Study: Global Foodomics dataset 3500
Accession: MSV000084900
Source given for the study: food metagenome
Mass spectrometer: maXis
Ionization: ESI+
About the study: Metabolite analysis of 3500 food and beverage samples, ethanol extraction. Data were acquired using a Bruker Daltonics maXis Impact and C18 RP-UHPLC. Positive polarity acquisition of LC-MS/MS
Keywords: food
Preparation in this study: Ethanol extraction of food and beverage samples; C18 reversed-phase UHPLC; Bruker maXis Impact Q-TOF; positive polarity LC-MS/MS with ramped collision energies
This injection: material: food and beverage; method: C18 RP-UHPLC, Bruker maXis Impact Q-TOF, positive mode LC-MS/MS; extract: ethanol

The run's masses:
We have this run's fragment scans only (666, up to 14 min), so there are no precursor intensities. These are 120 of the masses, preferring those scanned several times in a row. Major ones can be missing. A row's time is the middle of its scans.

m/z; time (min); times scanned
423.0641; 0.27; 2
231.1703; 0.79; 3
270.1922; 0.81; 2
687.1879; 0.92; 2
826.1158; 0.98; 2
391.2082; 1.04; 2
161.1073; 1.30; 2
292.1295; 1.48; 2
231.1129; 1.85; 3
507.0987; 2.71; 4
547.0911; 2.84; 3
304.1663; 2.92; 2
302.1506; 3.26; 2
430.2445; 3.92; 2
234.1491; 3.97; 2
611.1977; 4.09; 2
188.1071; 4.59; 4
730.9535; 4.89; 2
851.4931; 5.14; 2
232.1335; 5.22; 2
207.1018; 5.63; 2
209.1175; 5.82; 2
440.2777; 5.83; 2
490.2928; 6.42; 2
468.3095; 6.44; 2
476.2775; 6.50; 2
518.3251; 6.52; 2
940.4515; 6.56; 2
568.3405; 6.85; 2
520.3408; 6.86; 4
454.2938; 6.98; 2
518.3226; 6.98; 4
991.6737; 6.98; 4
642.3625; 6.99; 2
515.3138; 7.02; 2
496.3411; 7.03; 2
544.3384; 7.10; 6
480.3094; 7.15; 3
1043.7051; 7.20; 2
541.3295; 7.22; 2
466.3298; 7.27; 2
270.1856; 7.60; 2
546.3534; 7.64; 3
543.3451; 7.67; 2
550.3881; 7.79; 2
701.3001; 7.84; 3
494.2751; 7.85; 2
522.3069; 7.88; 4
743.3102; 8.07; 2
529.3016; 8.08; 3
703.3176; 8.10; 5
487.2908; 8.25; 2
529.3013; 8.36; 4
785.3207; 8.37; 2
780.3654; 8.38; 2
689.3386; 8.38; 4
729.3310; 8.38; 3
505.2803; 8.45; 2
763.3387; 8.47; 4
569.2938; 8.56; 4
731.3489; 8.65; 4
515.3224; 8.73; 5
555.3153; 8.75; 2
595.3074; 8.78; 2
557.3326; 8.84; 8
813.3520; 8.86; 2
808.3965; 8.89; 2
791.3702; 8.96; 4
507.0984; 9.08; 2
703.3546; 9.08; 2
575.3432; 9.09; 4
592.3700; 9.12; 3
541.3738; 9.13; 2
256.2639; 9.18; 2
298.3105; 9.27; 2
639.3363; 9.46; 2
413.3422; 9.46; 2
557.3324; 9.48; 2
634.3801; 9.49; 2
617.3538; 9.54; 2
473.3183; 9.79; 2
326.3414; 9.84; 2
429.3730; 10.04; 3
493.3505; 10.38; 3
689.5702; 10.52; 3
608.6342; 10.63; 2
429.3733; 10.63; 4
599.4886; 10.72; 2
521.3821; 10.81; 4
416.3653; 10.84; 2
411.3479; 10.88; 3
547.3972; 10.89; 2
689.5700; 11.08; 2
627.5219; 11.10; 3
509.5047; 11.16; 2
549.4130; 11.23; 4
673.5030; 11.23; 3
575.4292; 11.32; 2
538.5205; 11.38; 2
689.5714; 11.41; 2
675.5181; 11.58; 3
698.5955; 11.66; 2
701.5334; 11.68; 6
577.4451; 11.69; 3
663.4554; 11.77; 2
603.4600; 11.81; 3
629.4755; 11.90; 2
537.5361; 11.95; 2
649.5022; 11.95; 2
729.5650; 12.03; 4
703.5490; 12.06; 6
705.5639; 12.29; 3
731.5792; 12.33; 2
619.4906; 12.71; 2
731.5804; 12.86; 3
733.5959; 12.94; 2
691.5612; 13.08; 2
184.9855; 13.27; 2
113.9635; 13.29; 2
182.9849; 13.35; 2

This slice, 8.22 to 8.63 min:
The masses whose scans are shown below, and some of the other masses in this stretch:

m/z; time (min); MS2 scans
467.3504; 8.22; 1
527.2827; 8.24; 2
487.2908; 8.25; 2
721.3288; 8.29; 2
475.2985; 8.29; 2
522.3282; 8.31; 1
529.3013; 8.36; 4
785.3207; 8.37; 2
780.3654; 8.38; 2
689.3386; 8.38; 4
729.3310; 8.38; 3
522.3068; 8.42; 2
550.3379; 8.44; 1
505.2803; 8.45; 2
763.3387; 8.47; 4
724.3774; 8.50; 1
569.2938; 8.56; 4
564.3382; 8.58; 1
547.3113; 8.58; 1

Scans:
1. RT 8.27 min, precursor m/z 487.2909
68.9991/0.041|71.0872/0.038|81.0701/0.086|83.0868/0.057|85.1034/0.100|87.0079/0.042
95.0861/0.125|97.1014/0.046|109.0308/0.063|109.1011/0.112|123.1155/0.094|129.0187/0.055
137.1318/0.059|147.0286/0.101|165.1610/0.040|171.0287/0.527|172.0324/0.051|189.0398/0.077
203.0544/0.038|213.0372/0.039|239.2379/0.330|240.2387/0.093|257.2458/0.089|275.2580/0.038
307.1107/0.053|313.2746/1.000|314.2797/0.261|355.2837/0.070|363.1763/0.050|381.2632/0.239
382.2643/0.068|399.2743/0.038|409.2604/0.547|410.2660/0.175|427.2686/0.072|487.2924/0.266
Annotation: Low-mass fragments fit 129.0187 C5H5O4+, 109.1011 C8H13+, 95.0861 C7H11+, 81.0701 C6H9+.

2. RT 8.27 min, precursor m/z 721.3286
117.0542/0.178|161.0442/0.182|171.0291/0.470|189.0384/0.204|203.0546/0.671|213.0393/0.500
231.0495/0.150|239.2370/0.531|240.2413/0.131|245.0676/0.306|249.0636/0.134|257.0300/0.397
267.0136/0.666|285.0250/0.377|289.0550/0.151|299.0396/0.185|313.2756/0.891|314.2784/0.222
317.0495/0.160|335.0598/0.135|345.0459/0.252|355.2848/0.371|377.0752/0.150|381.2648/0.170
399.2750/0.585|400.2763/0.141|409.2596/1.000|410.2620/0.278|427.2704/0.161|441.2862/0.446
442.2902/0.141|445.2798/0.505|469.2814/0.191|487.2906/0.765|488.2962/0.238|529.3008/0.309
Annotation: Fragments: 487.2906 C25H43O9+, 409.2596 C23H37O6+, 203.0546 C8H11O6+. C33H53O17+; most likely C33H52O17 as [M+H]+. No structure assigned. Likely class: Carboxylic acids and derivatives.

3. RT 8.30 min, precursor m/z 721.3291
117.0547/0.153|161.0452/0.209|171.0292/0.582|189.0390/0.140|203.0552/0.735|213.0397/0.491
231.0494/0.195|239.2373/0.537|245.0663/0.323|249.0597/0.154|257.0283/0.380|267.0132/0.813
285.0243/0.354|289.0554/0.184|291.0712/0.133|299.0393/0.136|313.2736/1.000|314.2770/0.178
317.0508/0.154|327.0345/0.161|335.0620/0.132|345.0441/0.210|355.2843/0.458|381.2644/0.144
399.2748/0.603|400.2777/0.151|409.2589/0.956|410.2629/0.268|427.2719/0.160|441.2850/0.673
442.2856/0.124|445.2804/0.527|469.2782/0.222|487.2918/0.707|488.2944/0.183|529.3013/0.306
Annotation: Fragments: 487.2918 C25H43O9+, 441.2850 C24H41O7+, 409.2589 C23H37O6+, 313.2736 C19H37O3+, 267.0132 C11H7O8+, 203.0552 C8H11O6+. C33H53O17+; most likely C33H52O17 as [M+H]+. No structure assigned. Likely class: Carboxylic acids and derivatives.

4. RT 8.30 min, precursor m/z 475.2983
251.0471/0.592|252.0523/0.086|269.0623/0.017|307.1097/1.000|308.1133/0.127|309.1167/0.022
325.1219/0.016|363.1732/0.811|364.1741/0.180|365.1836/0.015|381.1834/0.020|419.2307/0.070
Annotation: C28H44O4P+; most likely C28H43O4P as [M+H]+. No structure assigned. Likely class: Organic phosphoric acids and derivatives.

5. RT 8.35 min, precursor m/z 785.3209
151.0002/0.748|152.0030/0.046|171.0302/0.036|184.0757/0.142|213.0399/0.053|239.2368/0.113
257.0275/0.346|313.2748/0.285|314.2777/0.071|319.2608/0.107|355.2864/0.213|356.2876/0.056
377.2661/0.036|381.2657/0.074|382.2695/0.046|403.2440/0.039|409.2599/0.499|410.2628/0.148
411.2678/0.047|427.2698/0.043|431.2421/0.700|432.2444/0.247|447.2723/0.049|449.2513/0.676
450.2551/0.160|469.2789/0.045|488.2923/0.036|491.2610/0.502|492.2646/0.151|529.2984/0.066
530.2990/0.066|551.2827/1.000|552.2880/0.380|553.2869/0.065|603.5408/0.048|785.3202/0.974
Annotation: Tentatively CCCCCCCCCCCCCCCC(=O)OCC(COC(=O)C(OC(C)=O)C(OC(C)=O)C(=O)O)OC(=O)C(OC(C)=O)C(OC(C)=O)C(=O)O or a related isomer (C35H54O18, [M+Na]+). Likely class: Carboxylic acids and derivatives.

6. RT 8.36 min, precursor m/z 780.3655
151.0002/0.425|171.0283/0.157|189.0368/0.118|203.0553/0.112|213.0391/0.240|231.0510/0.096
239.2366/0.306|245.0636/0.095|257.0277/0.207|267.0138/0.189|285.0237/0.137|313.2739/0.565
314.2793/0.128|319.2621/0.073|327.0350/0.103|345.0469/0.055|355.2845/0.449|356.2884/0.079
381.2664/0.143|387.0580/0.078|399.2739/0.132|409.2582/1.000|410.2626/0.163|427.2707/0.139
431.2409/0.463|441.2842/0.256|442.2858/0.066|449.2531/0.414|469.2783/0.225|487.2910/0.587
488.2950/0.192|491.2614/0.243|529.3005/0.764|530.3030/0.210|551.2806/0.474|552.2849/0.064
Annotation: Appears at about the same time as scan 5, and the two masses fit one molecule, C35H54O18, as [M+Na]+ there and [M+NH4]+ here. The ion is then C35H58NO18+.

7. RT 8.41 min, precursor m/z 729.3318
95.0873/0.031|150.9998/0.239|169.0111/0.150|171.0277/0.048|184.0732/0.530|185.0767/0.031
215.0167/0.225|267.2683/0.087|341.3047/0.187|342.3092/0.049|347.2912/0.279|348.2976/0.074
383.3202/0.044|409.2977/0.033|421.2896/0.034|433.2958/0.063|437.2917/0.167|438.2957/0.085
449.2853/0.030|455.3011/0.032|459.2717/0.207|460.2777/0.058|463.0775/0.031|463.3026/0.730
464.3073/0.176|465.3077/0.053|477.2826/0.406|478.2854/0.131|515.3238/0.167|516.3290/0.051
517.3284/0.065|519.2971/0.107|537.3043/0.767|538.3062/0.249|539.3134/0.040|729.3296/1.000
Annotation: C38H43F2N8O5+ fits the precursor's mass; [M+H]+ of C38H42F2N8O5. Structure not assigned.

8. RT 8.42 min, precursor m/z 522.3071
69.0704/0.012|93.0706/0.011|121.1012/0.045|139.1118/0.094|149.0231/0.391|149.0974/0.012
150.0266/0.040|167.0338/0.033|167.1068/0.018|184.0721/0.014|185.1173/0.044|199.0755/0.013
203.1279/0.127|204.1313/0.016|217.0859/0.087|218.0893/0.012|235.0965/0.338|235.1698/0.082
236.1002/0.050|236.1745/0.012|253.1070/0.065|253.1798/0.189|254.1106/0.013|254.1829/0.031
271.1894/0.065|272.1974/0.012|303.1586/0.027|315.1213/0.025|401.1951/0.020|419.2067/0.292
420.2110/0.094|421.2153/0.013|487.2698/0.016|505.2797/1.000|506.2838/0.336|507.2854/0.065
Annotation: Fragments: 505.2797 C28H41O8+, 419.2067 C23H31O7+, 253.1798 C15H25O3+, 235.0965 C13H15O4+, 203.1279 C10H19O4+, 149.0231 C8H5O3+. C28H44NO8+; most likely C28H40O8 as [M+NH4]+. No structure assigned. Likely class: Carboxylic acids and derivatives.
Candidates for C28H40O8 [M+NH4]+, with the chance of each:
  0.21 CC1(C)COC(=O)CCCCCCCCC(=O)OCC(C)(C)COC(=O)c2cccc(c2)C(=O)OC1
  0.79 not listed

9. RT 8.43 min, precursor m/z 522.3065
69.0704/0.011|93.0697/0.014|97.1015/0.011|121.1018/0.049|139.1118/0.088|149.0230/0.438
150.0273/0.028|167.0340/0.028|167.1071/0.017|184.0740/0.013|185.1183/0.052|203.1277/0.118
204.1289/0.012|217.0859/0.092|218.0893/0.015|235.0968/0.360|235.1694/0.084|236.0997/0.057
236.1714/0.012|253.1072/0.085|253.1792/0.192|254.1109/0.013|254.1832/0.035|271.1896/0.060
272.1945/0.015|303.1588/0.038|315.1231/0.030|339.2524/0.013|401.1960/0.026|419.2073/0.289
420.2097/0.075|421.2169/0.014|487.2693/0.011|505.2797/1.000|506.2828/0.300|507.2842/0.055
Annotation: C28H44NO8+; most likely C28H40O8 as [M+NH4]+. No structure assigned. Likely class: Carboxylic acids and derivatives.
Candidates for C28H40O8 [M+NH4]+, with the chance of each:
  0.21 CC1(C)COC(=O)CCCCCCCCC(=O)OCC(C)(C)COC(=O)c2cccc(c2)C(=O)OC1
  0.79 not listed

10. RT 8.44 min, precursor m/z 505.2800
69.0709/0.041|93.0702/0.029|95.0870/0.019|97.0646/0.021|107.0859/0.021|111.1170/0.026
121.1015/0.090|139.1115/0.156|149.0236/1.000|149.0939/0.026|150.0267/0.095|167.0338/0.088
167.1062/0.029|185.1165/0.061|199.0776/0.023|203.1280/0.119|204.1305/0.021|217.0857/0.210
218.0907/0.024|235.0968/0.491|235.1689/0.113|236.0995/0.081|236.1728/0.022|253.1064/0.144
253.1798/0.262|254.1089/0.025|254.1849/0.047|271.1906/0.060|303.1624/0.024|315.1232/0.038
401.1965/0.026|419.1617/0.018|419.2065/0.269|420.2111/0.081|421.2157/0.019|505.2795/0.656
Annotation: Elutes with scan 8, and the two masses fit one molecule, C28H40O8, as [M+NH4]+ there and [M+H]+ here. So this ion is probably C28H41O8+.
Candidates for C28H40O8 [M+H]+, with the chance of each:
  0.48 CC1(C)COC(=O)CCCCCCCCC(=O)OCC(C)(C)COC(=O)c2cccc(c2)C(=O)OC1
  0.52 not listed

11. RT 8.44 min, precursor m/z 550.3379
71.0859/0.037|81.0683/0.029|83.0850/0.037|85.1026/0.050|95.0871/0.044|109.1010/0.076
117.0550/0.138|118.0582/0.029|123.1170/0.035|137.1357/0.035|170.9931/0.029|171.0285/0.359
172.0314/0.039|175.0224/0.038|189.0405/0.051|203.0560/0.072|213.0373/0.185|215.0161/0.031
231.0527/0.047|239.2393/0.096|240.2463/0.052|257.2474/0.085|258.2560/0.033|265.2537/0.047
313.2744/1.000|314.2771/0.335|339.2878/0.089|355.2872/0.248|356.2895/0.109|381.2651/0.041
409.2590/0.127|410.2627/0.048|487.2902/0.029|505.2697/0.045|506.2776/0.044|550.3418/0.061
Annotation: Low-mass fragments fit 117.0550 C5H9O3+, 109.1010 C8H13+.

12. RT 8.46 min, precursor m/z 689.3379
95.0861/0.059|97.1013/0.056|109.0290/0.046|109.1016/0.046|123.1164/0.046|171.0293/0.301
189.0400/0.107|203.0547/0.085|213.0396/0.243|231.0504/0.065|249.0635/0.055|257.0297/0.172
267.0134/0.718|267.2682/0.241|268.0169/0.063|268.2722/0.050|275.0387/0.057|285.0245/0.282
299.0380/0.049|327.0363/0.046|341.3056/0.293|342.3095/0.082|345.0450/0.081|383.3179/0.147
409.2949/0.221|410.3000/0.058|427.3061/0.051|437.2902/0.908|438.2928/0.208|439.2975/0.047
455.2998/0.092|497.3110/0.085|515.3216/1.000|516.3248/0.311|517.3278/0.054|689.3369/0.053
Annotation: Low-mass fragments fit 171.0293 C7H7O5+, 97.1013 C7H13+, 95.0861 C7H11+.

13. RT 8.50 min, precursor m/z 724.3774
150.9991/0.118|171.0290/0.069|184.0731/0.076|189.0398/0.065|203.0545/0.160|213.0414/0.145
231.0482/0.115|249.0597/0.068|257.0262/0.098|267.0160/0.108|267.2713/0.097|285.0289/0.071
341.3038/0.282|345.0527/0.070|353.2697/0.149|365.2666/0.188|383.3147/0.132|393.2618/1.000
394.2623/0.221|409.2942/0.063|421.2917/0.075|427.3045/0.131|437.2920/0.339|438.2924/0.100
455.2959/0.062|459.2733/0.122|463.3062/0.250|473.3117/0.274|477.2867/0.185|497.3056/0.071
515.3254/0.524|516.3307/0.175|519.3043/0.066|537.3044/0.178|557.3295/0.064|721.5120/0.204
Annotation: Not annotated.

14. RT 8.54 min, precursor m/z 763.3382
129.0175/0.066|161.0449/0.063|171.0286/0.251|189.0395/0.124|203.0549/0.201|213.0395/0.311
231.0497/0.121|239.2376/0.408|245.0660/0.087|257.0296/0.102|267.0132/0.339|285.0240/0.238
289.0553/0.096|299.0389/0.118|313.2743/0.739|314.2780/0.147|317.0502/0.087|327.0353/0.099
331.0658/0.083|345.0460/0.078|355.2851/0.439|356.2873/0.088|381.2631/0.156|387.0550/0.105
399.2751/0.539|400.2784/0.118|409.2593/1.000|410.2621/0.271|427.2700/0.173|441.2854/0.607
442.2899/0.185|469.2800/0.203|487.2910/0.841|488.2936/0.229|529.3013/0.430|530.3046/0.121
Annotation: Tentatively CCCCCCCCCCCCCCCC(=O)OCC(COC(=O)C(OC(C)=O)C(OC(C)=O)C(=O)O)OC(=O)C(OC(C)=O)C(OC(C)=O)C(=O)O or a related isomer (C35H54O18, [M+H]+). Likely class: Carboxylic acids and derivatives.

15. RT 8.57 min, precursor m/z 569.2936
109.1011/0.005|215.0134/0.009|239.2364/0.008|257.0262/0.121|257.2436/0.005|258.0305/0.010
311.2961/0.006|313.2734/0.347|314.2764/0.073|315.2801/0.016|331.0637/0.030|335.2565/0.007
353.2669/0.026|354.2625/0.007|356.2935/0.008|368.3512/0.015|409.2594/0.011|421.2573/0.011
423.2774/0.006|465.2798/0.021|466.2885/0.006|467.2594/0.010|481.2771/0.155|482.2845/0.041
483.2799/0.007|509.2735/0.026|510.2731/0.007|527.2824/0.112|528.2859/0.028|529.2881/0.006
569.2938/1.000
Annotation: Neutral losses: C2H2O to 527.2824. Peaks explained: 481.2771 C24H42NaO8+, 313.2734 C19H37O3+. Tentative composition C27H46NaO11+.
Candidates for C27H46O11 [M+Na]+, with the chance of each:
  0.33 CCCCCCCCCCCCCCCC(=O)OCC(O)COC(=O)C(OC(C)=O)C(OC(C)=O)C(=O)O
  0.07 CCCCCCCCCCCCCCCC(=O)OCC(CO)OC(=O)C(OC(C)=O)C(OC(C)=O)C(=O)O
  0.60 not listed

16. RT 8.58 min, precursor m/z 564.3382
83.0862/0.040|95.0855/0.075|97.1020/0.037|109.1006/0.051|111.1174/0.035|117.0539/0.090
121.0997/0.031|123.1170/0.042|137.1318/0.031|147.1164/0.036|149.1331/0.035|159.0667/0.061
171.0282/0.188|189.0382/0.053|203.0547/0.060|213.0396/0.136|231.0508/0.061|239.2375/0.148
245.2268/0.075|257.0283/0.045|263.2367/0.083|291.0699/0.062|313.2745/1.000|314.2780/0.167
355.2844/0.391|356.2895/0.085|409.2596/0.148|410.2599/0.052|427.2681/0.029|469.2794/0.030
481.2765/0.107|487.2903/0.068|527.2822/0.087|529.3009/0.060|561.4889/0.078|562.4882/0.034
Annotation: Assigned ions: 355.2844 C21H39O4+, 313.2745 C19H37O3+, 239.2375 C16H31O+, 171.0282 C7H7O5+. Tentative composition C27H50NO11+.
Candidates for C27H46O11 [M+NH4]+, with the chance of each:
  0.34 CCCCCCCCCCCCCCCC(=O)OCC(CO)OC(=O)C(OC(C)=O)C(OC(C)=O)C(=O)O
  0.09 CCCCCCCCCCCCCCCC(=O)OCC(O)COC(=O)C(OC(C)=O)C(OC(C)=O)C(=O)O
  0.57 not listed

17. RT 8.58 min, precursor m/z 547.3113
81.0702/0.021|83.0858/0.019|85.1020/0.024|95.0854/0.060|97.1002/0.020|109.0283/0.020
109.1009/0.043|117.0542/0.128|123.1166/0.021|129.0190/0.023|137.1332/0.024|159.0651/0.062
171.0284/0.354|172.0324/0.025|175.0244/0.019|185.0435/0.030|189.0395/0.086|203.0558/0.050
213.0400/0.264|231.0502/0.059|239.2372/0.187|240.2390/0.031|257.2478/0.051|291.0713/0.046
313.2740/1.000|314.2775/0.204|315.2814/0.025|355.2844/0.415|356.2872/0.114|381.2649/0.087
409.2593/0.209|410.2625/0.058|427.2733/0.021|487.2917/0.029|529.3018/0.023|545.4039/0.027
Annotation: Peaks explained: 355.2844 C21H39O4+, 313.2740 C19H37O3+, 171.0284 C7H7O5+. C27H47O11+; most likely C27H46O11 as [M+H]+. No structure assigned. Likely class: Carboxylic acids and derivatives.
Candidates for C27H46O11 [M+H]+, with the chance of each:
  0.07 CCCCCCCCCCCCCCCC(=O)OCC(CO)OC(=O)C(OC(C)=O)C(OC(C)=O)C(=O)O
  0.05 CCCCCCCCCCCCCCCC(=O)OCC(O)COC(=O)C(OC(C)=O)C(OC(C)=O)C(=O)O
  0.88 not listed

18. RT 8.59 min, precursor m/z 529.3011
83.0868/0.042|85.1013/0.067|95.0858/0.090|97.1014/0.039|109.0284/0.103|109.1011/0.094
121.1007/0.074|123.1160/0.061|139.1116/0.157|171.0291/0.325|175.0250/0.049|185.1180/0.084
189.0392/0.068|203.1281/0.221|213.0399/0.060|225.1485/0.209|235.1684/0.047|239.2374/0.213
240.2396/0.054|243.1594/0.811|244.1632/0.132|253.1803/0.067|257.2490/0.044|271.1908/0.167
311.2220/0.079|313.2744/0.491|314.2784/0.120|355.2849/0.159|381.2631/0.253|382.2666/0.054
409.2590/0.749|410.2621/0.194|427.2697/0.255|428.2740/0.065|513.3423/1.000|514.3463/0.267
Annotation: Composition C27H45O10+; not identified further. This ion alone may not settle the call.

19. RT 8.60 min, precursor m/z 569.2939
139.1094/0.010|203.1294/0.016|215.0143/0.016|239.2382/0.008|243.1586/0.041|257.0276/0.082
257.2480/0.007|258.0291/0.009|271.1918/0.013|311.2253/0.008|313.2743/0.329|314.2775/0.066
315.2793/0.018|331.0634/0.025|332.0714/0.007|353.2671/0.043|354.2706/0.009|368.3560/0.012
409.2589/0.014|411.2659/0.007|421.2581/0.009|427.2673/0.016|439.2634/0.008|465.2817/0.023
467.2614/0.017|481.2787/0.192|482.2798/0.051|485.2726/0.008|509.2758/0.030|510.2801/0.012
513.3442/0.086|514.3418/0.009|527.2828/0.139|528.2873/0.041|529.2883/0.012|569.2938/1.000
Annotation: Comes out with scan 17, and the two masses fit one molecule, C27H46O11, as [M+H]+ there and [M+Na]+ here. The ion is then C27H46NaO11+.
Candidates for C27H46O11 [M+Na]+, with the chance of each:
  0.46 CCCCCCCCCCCCCCCC(=O)OCC(O)COC(=O)C(OC(C)=O)C(OC(C)=O)C(=O)O
  0.11 CCCCCCCCCCCCCCCC(=O)OCC(CO)OC(=O)C(OC(C)=O)C(OC(C)=O)C(=O)O
  0.43 not listed

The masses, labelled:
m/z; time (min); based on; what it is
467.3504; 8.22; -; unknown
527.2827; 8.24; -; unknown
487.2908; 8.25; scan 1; unknown
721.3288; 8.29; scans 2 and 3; probably C33H52O17 [M+H]+
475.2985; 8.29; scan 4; probably C28H43O4P [M+H]+
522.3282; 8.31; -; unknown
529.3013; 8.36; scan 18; probably C27H45O10+
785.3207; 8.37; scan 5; tentatively CCCCCCCCCCCCCCCC(=O)OCC(COC(=O)C(OC(C)=O)C(OC(C)=O)C(=O)O)OC(=O)C(OC(C)=O)C(OC(C)=O)C(=O)O or an isomer, C35H54O18 [M+Na]+
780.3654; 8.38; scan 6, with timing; probably [M+NH4]+ of the molecule that gives 785.3207 (C35H54O18)
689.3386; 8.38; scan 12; unknown
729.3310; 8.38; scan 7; probably C38H42F2N8O5 [M+H]+
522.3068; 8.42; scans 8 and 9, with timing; probably [M+NH4]+ of the molecule that gives 505.2803 (C28H40O8)
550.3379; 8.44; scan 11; unknown
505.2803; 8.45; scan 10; probably C28H40O8 [M+H]+
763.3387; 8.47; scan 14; tentatively CCCCCCCCCCCCCCCC(=O)OCC(COC(=O)C(OC(C)=O)C(OC(C)=O)C(=O)O)OC(=O)C(OC(C)=O)C(OC(C)=O)C(=O)O or an isomer, C35H54O18 [M+H]+
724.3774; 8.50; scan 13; unknown
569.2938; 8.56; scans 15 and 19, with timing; probably [M+Na]+ of the molecule that gives 547.3113 (C27H46O11)
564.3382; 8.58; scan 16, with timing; probably [M+NH4]+ of the molecule that gives 547.3113 (C27H46O11)
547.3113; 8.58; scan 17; probably C27H46O11 [M+H]+

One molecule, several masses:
- At 8.37 min, 2 masses probably come from one molecule, tentatively CCCCCCCCCCCCCCCC(=O)OCC(COC(=O)C(OC(C)=O)C(OC(C)=O)C(=O)O)OC(=O)C(OC(C)=O)C(OC(C)=O)C(=O)O or an isomer (C35H54O18): 785.3207 [M+Na]+ and 780.3654 [M+NH4]+.
- At 8.45 min, 2 masses probably come from one molecule, C28H40O8: 505.2803 [M+H]+ and 522.3068 [M+NH4]+.
- At 8.58 min, 3 masses probably come from one molecule, C27H46O11: 547.3113 [M+H]+, 569.2938 [M+Na]+ and 564.3382 [M+NH4]+.